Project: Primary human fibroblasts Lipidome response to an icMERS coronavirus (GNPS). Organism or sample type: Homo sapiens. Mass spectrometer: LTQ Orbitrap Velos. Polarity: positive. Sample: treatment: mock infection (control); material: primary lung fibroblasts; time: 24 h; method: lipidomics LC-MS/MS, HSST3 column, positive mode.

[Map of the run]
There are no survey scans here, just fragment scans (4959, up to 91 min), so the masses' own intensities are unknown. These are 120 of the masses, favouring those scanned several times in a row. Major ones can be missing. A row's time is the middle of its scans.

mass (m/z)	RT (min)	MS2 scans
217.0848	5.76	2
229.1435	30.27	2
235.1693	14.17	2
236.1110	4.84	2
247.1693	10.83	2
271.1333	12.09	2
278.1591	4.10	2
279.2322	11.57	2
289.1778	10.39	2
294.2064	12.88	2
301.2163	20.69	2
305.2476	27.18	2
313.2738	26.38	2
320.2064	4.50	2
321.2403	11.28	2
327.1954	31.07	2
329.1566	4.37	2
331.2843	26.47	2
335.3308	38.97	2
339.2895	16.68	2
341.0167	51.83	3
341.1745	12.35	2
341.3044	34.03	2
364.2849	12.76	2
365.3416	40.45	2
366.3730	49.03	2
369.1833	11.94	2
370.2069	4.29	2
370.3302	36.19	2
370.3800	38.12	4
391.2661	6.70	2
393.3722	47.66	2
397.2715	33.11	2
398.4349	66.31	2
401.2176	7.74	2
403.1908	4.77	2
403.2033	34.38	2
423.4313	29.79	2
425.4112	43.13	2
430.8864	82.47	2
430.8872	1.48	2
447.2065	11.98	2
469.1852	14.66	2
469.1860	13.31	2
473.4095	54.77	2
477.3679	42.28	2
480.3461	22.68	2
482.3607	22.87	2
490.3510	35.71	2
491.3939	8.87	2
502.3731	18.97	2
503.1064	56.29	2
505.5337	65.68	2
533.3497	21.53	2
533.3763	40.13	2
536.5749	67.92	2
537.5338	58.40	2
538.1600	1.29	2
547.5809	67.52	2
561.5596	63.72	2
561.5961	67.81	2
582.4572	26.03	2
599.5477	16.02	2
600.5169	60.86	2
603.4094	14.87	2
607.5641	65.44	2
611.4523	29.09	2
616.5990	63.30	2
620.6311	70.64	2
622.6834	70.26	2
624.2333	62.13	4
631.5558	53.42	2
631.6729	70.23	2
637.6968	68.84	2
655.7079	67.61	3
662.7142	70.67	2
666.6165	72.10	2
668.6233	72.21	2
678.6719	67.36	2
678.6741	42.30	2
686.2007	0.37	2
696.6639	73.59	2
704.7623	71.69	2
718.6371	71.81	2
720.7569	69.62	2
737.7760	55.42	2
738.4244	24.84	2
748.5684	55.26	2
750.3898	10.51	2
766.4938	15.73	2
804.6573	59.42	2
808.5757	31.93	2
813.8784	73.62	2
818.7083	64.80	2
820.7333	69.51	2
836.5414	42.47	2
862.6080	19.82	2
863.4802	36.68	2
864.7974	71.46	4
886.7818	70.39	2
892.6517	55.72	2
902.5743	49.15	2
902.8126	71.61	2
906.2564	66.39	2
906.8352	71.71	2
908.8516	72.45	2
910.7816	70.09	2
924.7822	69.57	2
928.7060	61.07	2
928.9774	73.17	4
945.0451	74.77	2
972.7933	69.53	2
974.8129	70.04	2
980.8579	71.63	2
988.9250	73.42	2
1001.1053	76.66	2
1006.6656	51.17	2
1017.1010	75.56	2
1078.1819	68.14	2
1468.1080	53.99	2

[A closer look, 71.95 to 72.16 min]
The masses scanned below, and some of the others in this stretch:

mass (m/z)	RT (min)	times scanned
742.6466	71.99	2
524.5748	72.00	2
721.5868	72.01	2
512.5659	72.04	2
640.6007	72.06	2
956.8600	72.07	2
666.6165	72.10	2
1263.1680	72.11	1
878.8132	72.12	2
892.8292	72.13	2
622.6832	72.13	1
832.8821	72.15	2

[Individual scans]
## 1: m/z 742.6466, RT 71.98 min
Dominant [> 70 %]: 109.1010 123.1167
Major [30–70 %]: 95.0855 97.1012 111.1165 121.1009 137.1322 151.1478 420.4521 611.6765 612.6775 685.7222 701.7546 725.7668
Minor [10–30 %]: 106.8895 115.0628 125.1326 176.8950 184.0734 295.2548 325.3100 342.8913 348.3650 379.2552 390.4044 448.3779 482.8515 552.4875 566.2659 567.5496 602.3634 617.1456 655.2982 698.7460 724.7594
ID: Best ion formula, uncertain: C51H84NO2+. Estimated probability 0.66.
Peaks:
567.5496 C40H71O+
420.4521 C29H58N+
348.3650 C24H46N+
325.3100 C21H41O2+
151.1478 C11H19+
137.1322 C10H17+
125.1326 C9H17+
123.1167 C9H15+
121.1009 C9H13+
111.1165 C8H15+
109.1010 C8H13+
97.1012 C7H13+
95.0855 C7H11+

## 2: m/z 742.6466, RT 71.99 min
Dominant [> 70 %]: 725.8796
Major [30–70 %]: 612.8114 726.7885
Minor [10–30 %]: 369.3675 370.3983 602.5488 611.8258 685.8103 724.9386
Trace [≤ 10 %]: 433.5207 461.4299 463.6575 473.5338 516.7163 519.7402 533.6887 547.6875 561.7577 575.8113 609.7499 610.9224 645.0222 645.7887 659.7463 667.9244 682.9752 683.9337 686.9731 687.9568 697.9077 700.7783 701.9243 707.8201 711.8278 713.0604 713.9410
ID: Best ion formula, uncertain: C51H84NO2+. A better scan would help confirm this.

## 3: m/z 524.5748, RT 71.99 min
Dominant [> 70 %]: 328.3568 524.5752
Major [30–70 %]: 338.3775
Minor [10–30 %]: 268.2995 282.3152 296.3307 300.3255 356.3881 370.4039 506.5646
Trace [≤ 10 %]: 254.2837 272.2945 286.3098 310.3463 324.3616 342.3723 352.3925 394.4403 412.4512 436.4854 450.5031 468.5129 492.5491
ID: Composition C35H74NO+; not identified further. Estimated probability 0.98.
Peaks:
524.5752 C35H74NO+ (precursor)
506.5646 C35H72N+
468.5129 C31H66NO+
394.4403 C27H56N+
370.4039 C24H52NO+
356.3881 C23H50NO+
338.3775 C23H48N+
328.3568 C21H46NO+
310.3463 C21H44N+
300.3255 C19H42NO+
296.3307 C20H42N+
286.3098 C18H40NO+
282.3152 C19H40N+
268.2995 C18H38N+
254.2837 C17H36N+

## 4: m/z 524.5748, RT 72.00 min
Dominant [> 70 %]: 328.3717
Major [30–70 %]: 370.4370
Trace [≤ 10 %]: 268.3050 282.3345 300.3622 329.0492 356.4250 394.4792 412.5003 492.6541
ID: Composition C35H74NO+; not identified further. A better scan would help confirm this.

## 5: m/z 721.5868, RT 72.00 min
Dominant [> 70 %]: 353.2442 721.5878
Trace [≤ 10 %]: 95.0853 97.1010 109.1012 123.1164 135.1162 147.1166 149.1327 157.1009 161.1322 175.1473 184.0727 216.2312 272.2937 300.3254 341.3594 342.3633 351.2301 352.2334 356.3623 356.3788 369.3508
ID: Tentatively the lipid CE 22:5 (C49H78O2, [M+Na]+). Estimated probability 0.65.

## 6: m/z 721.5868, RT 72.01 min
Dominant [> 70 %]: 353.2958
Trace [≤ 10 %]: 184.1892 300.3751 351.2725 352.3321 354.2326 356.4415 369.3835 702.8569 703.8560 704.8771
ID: Best ion formula, uncertain: C49H78NaO2+. A better scan would help confirm this.

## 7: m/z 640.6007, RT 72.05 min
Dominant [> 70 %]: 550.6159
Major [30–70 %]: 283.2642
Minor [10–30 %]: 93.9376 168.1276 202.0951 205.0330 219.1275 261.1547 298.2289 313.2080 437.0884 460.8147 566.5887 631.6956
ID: Best ion formula, uncertain: C43H78NO2+. A better scan would help confirm this.

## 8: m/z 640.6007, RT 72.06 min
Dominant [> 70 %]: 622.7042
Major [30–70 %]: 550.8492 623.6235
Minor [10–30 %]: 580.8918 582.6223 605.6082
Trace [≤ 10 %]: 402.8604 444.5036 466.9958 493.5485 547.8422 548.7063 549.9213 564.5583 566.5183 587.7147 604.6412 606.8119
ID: Best ion formula, uncertain: C43H78NO2+. A better scan would help confirm this.

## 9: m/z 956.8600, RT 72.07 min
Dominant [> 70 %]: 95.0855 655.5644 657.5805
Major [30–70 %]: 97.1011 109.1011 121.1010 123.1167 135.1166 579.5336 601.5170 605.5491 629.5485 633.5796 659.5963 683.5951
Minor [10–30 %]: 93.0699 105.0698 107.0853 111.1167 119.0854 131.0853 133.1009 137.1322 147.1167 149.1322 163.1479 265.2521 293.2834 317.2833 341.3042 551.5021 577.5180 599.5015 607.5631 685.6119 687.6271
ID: [M+NH4]+ of TG 58:4, C61H110O6 (rule-based lipid annotation). Only the total of carbons and double bonds is known.
Peaks:
687.6271 C45H83O4+
685.6119 C45H81O4+
683.5951 C45H79O4+
659.5963 C43H79O4+
657.5805 C43H77O4+
655.5644 C43H75O4+
633.5796 C41H77O4+
629.5485 C41H73O4+
607.5631 C39H75O4+
605.5491 C39H73O4+
601.5170 C39H69O4+
599.5015 C39H67O4+
579.5336 C37H71O4+
577.5180 C37H69O4+
551.5021 C35H67O4+
341.3042 C21H41O3+
317.2833 C22H37O+
293.2834 C20H37O+
265.2521 C18H33O+
163.1479 C12H19+
149.1322 C11H17+
147.1167 C11H15+
137.1322 C10H17+
135.1166 C10H15+
133.1009 C10H13+
131.0853 C10H11+
123.1167 C9H15+
121.1010 C9H13+
119.0854 C9H11+
111.1167 C8H15+
109.1011 C8H13+
107.0853 C8H11+
105.0698 C8H9+
97.1011 C7H13+
95.0855 C7H11+
93.0699 C7H9+

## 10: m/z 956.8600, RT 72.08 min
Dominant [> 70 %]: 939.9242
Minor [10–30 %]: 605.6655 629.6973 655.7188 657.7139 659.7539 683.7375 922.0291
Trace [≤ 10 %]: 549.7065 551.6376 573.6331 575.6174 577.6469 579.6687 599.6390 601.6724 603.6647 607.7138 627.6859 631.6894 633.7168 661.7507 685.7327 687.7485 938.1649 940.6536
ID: Best ion formula, uncertain: C61H114NO6+. Much of the strong signal is not assigned to this ion.

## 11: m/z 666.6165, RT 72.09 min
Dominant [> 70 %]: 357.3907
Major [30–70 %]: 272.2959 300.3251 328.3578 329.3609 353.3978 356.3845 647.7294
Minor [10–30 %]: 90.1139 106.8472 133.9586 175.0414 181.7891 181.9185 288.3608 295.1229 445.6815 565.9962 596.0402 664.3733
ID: Best ion formula, uncertain: C45H80NO2+. A better scan would help confirm this.

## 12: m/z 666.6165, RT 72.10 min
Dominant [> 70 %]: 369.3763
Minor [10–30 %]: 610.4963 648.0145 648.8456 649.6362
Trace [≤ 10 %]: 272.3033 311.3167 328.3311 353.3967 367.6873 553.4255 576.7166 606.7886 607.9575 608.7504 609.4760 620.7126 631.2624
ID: Best ion formula, uncertain: C45H80NO2+. A better scan would help confirm this.

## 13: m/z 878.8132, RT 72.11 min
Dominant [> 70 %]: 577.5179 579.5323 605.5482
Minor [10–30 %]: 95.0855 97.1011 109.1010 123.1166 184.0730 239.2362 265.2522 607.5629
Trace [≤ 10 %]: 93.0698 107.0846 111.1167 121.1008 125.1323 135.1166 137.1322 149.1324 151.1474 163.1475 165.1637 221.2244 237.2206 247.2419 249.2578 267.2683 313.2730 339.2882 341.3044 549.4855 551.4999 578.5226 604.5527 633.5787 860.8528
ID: Level 3: TG 52:1 | C55H104O6 | [M+NH4]+.
Peaks:
607.5629 C39H75O4+
605.5482 C39H73O4+
579.5323 C37H71O4+
577.5179 C37H69O4+
551.4999 C35H67O4+
341.3044 C21H41O3+
313.2730 C19H37O3+
267.2683 C18H35O+
265.2522 C18H33O+
239.2362 C16H31O+
149.1324 C11H17+
137.1322 C10H17+
135.1166 C10H15+
123.1166 C9H15+
121.1008 C9H13+
111.1167 C8H15+
109.1010 C8H13+
97.1011 C7H13+
95.0855 C7H11+

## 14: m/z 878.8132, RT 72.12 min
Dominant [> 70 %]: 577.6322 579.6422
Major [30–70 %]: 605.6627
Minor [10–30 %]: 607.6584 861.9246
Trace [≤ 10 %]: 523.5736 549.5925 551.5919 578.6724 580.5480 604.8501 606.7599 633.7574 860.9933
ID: Best ion formula, uncertain: C55H108NO6+.
Peaks:
605.6627 C42H85O+
579.6422 C40H83O+
577.6322 C40H81O+

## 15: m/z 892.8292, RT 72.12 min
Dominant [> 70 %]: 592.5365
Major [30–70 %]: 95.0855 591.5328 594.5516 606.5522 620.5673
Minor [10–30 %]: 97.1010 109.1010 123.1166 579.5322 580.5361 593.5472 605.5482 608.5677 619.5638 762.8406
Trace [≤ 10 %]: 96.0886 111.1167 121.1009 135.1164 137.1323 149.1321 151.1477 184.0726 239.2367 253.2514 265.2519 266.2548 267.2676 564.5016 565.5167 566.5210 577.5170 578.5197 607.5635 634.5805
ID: Composition C56H110NO6+; not identified further. Estimated probability 0.99. Likely class: Glycerolipids.
Peaks:
762.8406 C52H108NO+
634.5805 C40H76NO4+
619.5638 C40H75O4+
607.5635 C39H75O4+
605.5482 C39H73O4+
593.5472 C38H73O4+
591.5328 C38H71O4+
579.5322 C37H71O4+
577.5170 C37H69O4+
565.5167 C36H69O4+
267.2676 C18H35O+
265.2519 C18H33O+
239.2367 C16H31O+
151.1477 C11H19+
149.1321 C11H17+
137.1323 C10H17+
135.1164 C10H15+
123.1166 C9H15+
121.1009 C9H13+
111.1167 C8H15+
109.1010 C8H13+
97.1010 C7H13+
95.0855 C7H11+

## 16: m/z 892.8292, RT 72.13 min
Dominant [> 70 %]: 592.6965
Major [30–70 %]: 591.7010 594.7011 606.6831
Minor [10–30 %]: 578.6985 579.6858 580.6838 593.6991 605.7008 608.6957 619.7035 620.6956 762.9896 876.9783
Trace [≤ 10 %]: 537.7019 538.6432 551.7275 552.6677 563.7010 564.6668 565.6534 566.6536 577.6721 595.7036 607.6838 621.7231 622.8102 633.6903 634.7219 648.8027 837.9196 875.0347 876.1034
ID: Best ion formula, uncertain: C56H110NO6+. A better scan would help confirm this.

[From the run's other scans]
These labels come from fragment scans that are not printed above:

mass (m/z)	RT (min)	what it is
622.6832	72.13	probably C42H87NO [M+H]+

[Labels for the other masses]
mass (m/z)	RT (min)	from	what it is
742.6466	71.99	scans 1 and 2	tentatively C51H84NO2+
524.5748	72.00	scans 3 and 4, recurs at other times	C35H74NO+ (perhaps background, or a peak's tail)
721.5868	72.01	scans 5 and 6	tentatively CE 22:5, C49H78O2 [M+Na]+
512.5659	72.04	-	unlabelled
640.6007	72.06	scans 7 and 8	tentatively C43H78NO2+
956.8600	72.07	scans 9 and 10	TG 58:4, C61H110O6 [M+NH4]+
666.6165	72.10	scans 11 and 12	tentatively C45H80NO2+
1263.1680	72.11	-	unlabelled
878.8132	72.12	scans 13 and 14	TG 52:1, C55H104O6 [M+NH4]+
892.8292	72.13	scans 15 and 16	C56H110NO6+
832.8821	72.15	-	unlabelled